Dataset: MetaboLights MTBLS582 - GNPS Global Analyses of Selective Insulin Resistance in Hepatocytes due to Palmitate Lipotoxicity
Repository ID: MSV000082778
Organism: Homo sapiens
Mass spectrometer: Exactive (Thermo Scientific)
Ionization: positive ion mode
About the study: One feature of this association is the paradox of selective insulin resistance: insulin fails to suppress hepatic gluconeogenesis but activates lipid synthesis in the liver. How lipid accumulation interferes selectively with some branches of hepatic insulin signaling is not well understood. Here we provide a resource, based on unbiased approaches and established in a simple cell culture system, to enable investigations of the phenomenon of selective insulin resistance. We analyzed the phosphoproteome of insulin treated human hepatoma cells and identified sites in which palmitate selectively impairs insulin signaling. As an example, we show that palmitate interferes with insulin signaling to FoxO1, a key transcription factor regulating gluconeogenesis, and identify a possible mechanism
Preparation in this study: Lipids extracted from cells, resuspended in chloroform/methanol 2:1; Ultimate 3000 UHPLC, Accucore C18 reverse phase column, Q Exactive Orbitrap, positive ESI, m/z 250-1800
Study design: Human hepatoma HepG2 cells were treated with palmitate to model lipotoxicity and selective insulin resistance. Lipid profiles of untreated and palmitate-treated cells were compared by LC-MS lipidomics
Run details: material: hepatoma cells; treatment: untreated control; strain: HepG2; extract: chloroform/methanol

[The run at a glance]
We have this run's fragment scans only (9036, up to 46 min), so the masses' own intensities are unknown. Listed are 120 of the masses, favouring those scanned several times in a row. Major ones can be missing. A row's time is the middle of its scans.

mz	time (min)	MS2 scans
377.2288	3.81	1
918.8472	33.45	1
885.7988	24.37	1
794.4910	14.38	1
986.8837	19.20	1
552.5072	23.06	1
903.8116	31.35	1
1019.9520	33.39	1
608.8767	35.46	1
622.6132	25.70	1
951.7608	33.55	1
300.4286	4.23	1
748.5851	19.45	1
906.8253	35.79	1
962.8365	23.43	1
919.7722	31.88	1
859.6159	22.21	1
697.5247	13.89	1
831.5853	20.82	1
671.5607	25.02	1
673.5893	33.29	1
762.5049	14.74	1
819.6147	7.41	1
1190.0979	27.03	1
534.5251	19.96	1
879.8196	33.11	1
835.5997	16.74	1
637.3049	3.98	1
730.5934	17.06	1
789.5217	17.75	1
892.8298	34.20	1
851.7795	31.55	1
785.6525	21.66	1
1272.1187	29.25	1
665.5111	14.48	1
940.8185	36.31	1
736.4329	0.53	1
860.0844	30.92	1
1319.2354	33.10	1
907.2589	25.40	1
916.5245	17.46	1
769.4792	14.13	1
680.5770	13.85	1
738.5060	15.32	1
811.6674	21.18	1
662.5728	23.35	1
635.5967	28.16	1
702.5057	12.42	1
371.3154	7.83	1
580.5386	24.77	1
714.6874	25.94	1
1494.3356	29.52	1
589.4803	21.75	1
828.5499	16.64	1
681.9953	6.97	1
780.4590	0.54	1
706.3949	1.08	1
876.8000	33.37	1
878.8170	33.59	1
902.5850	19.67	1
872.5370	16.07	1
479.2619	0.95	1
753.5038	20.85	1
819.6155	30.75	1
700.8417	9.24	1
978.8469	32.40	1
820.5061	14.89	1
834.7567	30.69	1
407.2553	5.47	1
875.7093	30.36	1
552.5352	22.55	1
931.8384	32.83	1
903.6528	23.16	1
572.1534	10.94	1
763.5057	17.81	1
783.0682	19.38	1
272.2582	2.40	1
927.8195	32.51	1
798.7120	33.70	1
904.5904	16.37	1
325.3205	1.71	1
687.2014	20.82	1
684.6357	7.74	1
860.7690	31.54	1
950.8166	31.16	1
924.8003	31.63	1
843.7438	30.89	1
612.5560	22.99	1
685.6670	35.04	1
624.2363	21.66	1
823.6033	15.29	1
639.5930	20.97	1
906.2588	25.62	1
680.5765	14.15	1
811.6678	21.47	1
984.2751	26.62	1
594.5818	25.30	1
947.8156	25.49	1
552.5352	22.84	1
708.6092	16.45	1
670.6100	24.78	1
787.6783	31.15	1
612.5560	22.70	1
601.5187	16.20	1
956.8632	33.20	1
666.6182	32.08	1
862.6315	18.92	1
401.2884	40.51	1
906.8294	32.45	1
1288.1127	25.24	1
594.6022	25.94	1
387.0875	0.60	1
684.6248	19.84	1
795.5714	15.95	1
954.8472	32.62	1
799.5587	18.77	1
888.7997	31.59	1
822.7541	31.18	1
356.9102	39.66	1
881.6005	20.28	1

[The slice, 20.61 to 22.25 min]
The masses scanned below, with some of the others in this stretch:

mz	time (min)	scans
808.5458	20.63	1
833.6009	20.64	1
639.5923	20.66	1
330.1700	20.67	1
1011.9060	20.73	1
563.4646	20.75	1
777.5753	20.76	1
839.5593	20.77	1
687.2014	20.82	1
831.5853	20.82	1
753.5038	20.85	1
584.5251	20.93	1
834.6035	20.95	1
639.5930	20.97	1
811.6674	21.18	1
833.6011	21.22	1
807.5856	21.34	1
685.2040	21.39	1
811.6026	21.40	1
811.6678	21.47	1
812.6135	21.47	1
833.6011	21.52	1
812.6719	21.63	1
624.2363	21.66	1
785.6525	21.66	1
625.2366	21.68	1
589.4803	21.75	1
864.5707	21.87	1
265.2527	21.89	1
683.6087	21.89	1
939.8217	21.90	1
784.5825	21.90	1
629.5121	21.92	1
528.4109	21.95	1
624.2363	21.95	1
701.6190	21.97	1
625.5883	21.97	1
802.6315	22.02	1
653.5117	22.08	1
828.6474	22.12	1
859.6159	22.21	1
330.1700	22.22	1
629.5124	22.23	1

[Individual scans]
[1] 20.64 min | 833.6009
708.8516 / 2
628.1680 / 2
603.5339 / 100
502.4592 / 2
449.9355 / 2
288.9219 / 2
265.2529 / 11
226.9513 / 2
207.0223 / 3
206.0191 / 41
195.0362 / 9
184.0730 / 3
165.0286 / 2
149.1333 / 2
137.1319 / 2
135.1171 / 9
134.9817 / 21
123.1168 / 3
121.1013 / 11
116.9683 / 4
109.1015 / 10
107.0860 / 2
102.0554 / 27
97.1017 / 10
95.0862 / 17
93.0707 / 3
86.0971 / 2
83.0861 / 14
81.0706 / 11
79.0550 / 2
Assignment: [M+NH4]+ of C44H82NO10P; a weak lead is CCCCCCCCC=CCCCCCCCC(=O)OCC(COP(=O)(O)OCCNC(=O)OCC)OC(=O)CCCCCCCC=CCCCCCCCC or something close to it. This ion alone may not settle the call. Estimated probability 0.50.
Peaks: 81.0706: C6H9+ | 83.0861: C6H11+ | 95.0862: C7H11+ | 97.1017: C7H13+ | 102.0554: C4H8NO2+ | 109.1015: C8H13+ | 121.1013: C9H13+ | 135.1171: C10H15+ | 265.2529: C18H33O+ | 603.5339: C34H71N2O6+

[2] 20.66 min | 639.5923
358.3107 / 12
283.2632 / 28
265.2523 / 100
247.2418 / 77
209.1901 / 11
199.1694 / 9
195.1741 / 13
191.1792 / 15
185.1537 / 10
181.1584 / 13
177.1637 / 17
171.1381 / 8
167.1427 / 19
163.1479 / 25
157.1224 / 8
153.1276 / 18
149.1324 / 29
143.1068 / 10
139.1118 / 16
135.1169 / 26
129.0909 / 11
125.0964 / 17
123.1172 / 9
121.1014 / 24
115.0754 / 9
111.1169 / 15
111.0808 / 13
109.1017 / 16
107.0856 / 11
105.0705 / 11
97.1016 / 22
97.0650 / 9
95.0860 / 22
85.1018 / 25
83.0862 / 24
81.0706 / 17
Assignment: Best ion formula, uncertain: C40H79O5+. This ion alone may not settle the call. Estimated probability 0.57.
Peaks: 81.0706: C6H9+ | 83.0862: C6H11+ | 85.1018: C6H13+ | 95.0860: C7H11+ | 97.0650: C6H9O+ | 97.1016: C7H13+ | 105.0705: C8H9+ | 107.0856: C8H11+ | 109.1017: C8H13+ | 111.0808: C7H11O+ | 111.1169: C8H15+ | 115.0754: C6H11O2+ | 121.1014: C9H13+ | 123.1172: C9H15+ | 125.0964: C8H13O+ | 129.0909: C7H13O2+ | 135.1169: C10H15+ | 139.1118: C9H15O+ | 143.1068: C8H15O2+ | 149.1324: C11H17+ | 153.1276: C10H17O+ | 157.1224: C9H17O2+ | 163.1479: C12H19+ | 167.1427: C11H19O+ | 171.1381: C10H19O2+ | 177.1637: C13H21+ | 181.1584: C12H21O+ | 185.1537: C11H21O2+ | 191.1792: C14H23+ | 195.1741: C13H23O+ | 199.1694: C12H23O2+ | 209.1901: C14H25O+

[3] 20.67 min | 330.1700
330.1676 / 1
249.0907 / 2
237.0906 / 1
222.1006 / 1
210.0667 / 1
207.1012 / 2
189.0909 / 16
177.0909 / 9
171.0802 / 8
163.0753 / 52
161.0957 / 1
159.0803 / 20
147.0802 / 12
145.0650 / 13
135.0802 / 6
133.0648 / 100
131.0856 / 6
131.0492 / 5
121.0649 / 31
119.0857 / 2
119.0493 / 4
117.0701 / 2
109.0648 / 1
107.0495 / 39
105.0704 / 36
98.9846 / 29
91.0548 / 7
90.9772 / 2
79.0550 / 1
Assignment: [M+NH4]+ of C19H20O4; a weak lead is c1cc(OCC2CO2)ccc1Cc1ccc(OCC2CO2)cc1 or something close to it. Estimated probability 0.57. Likely class: Benzene and substituted derivatives.
Peaks: 91.0548: C7H7+ | 105.0704: C8H9+ | 107.0495: C7H7O+ | 119.0493: C8H7O+ | 121.0649: C8H9O+ | 131.0492: C9H7O+ | 131.0856: C10H11+ | 133.0648: C9H9O+ | 135.0802: C9H11O+ | 145.0650: C10H9O+ | 147.0802: C10H11O+ | 159.0803: C11H11O+ | 163.0753: C10H11O2+ | 171.0802: C12H11O+ | 177.0909: C11H13O2+ | 189.0909: C12H13O2+ | 330.1676: C19H24NO4+ precursor
Ranked candidates for C19H20O4 [M+NH4]+: c1cc(OCC2CO2)ccc1Cc1ccc(OCC2CO2)cc1: 18% | c1ccc(OCC2CO2)c(Cc2ccccc2OCC2CO2)c1: 12% | c1ccc(OCC2CO2)c(Cc2ccc(OCC3CO3)cc2)c1: 7% | something else: 63%

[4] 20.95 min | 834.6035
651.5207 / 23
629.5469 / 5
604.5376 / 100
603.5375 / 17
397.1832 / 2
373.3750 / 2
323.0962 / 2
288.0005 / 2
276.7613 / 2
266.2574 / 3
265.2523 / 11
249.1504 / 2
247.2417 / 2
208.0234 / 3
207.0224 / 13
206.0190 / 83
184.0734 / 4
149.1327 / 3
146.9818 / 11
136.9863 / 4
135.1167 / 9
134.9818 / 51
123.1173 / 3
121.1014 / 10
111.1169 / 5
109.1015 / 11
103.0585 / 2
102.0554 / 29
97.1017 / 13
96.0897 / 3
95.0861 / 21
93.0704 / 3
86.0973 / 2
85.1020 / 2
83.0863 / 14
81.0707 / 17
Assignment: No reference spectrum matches. Formula: undetermined. By mass alone: 121.1014 C9H13+, 109.1015 C8H13+, 102.0554 C4H8NO2+, 97.1017 C7H13+, 95.0861 C7H11+, 83.0863 C6H11+, 81.0707 C6H9+.

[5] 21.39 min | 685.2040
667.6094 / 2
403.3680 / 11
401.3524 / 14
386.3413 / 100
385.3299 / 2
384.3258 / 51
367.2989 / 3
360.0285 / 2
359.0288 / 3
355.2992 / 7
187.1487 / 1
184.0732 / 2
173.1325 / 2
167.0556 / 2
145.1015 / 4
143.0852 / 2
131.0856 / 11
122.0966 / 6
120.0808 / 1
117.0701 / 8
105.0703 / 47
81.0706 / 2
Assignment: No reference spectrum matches. Formula: undetermined. By mass alone: 131.0856 C10H11+, 122.0966 C8H12N+, 117.0701 C9H9+, 105.0703 C8H9+.

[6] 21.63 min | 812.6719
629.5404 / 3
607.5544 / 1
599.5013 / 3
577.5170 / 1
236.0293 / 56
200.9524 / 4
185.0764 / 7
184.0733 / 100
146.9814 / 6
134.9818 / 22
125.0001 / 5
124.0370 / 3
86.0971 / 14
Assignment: Probably SM 42:3;O2, C47H91N2O6P, as [M+H]+. What was isolated is the M+1 isotope of that ion. Estimated probability 0.77.

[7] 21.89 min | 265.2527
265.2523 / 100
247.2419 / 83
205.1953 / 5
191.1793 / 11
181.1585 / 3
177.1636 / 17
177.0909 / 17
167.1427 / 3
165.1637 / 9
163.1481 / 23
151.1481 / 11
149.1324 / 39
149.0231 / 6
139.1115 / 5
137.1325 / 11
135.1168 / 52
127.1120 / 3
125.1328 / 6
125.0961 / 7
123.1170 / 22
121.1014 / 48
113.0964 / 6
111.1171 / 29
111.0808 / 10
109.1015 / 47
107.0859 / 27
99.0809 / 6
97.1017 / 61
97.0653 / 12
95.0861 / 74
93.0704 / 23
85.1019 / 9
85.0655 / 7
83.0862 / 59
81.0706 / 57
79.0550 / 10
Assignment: The ion is C18H33O+. Estimated probability 1.00. Likely class: Fatty Acyls.
Peaks: 79.0550: C6H7+ | 81.0706: C6H9+ | 83.0862: C6H11+ | 85.0655: C5H9O+ | 85.1019: C6H13+ | 93.0704: C7H9+ | 95.0861: C7H11+ | 97.0653: C6H9O+ | 97.1017: C7H13+ | 99.0809: C6H11O+ | 107.0859: C8H11+ | 109.1015: C8H13+ | 111.0808: C7H11O+ | 111.1171: C8H15+ | 113.0964: C7H13O+ | 121.1014: C9H13+ | 123.1170: C9H15+ | 125.0961: C8H13O+ | 125.1328: C9H17+ | 135.1168: C10H15+ | 137.1325: C10H17+ | 139.1115: C9H15O+ | 149.1324: C11H17+ | 151.1481: C11H19+ | 163.1481: C12H19+ | 165.1637: C12H21+ | 167.1427: C11H19O+ | 177.1636: C13H21+ | 191.1793: C14H23+ | 205.1953: C15H25+ | 265.2523: C18H33O+ precursor

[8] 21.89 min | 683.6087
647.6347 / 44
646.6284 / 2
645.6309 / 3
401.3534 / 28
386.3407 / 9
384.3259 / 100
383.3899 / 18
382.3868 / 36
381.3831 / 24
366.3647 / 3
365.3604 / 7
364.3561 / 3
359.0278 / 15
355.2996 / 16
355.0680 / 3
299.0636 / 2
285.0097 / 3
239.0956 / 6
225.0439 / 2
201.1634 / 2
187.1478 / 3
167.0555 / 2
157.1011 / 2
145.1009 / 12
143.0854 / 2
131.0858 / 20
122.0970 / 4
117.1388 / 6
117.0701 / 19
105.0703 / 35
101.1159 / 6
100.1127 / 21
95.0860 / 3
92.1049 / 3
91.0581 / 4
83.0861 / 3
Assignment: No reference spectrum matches. Formula: undetermined. Mass differences fit HCl to 647.6347. By mass alone: 131.0858 C10H11+, 117.1388 C6H17N2+, 117.0701 C9H9+, 105.0703 C8H9+, 100.1127 C6H14N+.

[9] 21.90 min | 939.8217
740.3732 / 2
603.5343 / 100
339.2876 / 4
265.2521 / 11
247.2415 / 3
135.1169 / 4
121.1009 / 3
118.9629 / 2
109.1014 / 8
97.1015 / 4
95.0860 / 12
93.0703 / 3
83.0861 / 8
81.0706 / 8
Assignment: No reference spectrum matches. Formula: undetermined. By mass alone: 109.1014 C8H13+, 95.0860 C7H11+, 83.0861 C6H11+, 81.0706 C6H9+.

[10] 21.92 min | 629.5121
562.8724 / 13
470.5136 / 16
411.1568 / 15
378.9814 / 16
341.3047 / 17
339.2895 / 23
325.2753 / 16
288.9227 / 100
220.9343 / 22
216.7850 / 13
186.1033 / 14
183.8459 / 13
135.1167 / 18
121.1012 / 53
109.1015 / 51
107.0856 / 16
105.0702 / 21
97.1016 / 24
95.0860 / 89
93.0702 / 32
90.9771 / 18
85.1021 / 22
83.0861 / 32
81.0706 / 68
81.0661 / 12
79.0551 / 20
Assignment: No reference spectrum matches. Formula: undetermined. By mass alone: 121.1012 C9H13+, 109.1015 C8H13+, 107.0856 C8H11+, 105.0702 C8H9+, 97.1016 C7H13+, 95.0860 C7H11+, 93.0702 C7H9+, 83.0861 C6H11+, 81.0706 C6H9+.

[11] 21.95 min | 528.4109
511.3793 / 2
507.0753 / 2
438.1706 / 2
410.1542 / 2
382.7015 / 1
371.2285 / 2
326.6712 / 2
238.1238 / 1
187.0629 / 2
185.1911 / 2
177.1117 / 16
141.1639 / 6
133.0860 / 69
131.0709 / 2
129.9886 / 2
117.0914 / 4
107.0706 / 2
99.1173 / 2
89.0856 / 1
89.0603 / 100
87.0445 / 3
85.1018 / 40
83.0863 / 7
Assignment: [M+NH4]+ of C26H54O9; a weak lead is CCCCCCCCCCOCCOCCOCCOCCOCCOCCOCCOCCO or something close to it. Estimated probability 0.52. Likely class: Organooxygen compounds.
Peaks: 83.0863: C6H11+ | 85.1018: C6H13+ | 89.0603: C4H9O2+ | 133.0860: C6H13O3+ | 141.1639: C10H21+
Ranked candidates for C26H54O9 [M+NH4]+: CCCCCCCCCCOCCOCCOCCOCCOCCOCCOCCOCCO: 47% | CC(C)CCCCCCCOCCOCCOCCOCCOCCOCCOCCOCCO: 8% | CCCCCC(CCC)COCCOCCOCCOCCOCCOCCOCCOCCO: 4% | something else: 41%

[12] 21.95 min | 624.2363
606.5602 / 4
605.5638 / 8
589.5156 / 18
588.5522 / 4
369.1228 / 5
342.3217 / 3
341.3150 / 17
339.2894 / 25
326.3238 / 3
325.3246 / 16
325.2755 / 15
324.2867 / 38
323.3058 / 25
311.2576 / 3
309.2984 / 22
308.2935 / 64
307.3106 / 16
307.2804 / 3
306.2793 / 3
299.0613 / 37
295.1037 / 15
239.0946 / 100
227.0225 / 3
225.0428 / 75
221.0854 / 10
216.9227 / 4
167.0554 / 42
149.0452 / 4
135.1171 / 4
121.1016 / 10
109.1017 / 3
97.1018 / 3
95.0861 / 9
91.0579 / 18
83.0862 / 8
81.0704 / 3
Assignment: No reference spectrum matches. Formula: undetermined. By mass alone: 121.1016 C9H13+, 95.0861 C7H11+, 83.0862 C6H11+.

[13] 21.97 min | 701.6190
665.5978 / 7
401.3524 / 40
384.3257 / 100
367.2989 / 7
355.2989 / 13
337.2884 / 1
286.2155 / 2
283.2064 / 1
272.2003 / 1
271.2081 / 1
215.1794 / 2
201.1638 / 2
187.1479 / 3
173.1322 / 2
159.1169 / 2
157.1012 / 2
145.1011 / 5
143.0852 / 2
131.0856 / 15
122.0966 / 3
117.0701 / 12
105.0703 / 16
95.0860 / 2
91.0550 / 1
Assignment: Best ion formula, uncertain: C44H81N2O4+. Estimated probability 0.67. Likely class: Fatty Acyls.
Peaks: 105.0703: C8H9+ | 117.0701: C9H9+ | 131.0856: C10H11+ | 145.1011: C11H13+
Ranked candidates for C44H80N2O4 [M+H]+: CCCCCCC(O)CCCCCCCCCCC(=O)NCc1cccc(CNC(=O)CCCCCCCCCCC(O)CCCCCC)c1: 42% | something else: 58%

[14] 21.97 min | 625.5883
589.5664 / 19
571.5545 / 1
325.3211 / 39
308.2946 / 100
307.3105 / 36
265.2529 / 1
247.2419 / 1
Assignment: The ion is C38H77N2O4+.

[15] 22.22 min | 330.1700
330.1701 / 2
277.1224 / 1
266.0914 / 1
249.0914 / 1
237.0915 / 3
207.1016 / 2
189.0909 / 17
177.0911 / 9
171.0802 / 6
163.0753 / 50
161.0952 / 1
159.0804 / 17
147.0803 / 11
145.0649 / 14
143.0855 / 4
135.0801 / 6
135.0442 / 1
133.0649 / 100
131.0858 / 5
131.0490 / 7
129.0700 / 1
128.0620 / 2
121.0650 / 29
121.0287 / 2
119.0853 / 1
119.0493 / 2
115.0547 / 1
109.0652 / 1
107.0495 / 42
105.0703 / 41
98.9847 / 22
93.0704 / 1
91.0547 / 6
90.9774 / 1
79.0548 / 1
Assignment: [M+NH4]+ of C19H20O4; a weak lead is c1cc(OCC2CO2)ccc1Cc1ccc(OCC2CO2)cc1 or something close to it. Estimated probability 0.57. Likely class: Benzene and substituted derivatives.
Peaks: 91.0547: C7H7+ | 105.0703: C8H9+ | 107.0495: C7H7O+ | 121.0650: C8H9O+ | 131.0490: C9H7O+ | 131.0858: C10H11+ | 133.0649: C9H9O+ | 135.0801: C9H11O+ | 145.0649: C10H9O+ | 147.0803: C10H11O+ | 159.0804: C11H11O+ | 163.0753: C10H11O2+ | 171.0802: C12H11O+ | 177.0911: C11H13O2+ | 189.0909: C12H13O2+ | 330.1701: C19H24NO4+ precursor
Ranked candidates for C19H20O4 [M+NH4]+: c1cc(OCC2CO2)ccc1Cc1ccc(OCC2CO2)cc1: 18% | c1ccc(OCC2CO2)c(Cc2ccccc2OCC2CO2)c1: 12% | c1ccc(OCC2CO2)c(Cc2ccc(OCC3CO3)cc2)c1: 7% | something else: 63%

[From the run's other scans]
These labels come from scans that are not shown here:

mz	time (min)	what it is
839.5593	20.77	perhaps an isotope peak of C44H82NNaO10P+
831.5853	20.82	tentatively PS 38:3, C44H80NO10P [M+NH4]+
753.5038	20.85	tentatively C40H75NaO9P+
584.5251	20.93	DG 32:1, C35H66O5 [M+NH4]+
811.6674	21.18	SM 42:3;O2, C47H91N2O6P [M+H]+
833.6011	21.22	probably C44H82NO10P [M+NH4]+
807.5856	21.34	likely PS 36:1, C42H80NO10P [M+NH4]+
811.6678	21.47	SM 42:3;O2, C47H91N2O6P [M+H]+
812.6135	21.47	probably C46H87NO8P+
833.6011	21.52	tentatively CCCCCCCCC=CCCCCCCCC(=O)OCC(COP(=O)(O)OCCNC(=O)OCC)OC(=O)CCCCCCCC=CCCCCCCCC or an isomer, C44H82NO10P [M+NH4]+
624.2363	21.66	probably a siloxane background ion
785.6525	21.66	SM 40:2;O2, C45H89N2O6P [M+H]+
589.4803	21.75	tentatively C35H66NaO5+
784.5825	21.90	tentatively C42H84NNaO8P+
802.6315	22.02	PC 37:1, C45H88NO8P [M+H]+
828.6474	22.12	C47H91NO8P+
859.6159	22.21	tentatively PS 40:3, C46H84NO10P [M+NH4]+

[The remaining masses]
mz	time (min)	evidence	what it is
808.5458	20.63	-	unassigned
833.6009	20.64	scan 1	tentatively CCCCCCCCC=CCCCCCCCC(=O)OCC(COP(=O)(O)OCCNC(=O)OCC)OC(=O)CCCCCCCC=CCCCCCCCC or an isomer, C44H82NO10P [M+NH4]+
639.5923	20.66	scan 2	tentatively C40H79O5+
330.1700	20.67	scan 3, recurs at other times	tentatively c1cc(OCC2CO2)ccc1Cc1ccc(OCC2CO2)cc1 or an isomer, C19H20O4 [M+NH4]+, usually a lab contaminant (perhaps background, or a peak's tail)
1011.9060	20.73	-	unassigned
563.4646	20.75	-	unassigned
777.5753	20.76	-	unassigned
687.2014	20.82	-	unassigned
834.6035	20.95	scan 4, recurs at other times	unassigned (perhaps background, or a peak's tail)
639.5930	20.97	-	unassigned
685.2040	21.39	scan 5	unassigned
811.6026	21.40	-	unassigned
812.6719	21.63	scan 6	perhaps an isotope peak of C47H92N2O6P+
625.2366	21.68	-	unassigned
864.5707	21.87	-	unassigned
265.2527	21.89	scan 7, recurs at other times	C18H33O+ (perhaps background, or a peak's tail)
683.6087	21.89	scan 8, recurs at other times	unassigned (perhaps background, or a peak's tail)
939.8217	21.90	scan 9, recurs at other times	unassigned (perhaps background, or a peak's tail)
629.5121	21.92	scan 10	unassigned
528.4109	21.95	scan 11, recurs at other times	tentatively CCCCCCCCCCOCCOCCOCCOCCOCCOCCOCCOCCO or an isomer, C26H54O9 [M+NH4]+, usually a lab contaminant (perhaps background, or a peak's tail)
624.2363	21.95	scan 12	unassigned
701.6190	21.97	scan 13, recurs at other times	tentatively C44H81N2O4+ (perhaps background, or a peak's tail)
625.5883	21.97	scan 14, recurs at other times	probably C38H77N2O4+ (perhaps background, or a peak's tail)
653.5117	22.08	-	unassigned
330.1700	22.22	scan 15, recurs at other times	tentatively c1cc(OCC2CO2)ccc1Cc1ccc(OCC2CO2)cc1 or an isomer, C19H20O4 [M+NH4]+, usually a lab contaminant (perhaps background, or a peak's tail)
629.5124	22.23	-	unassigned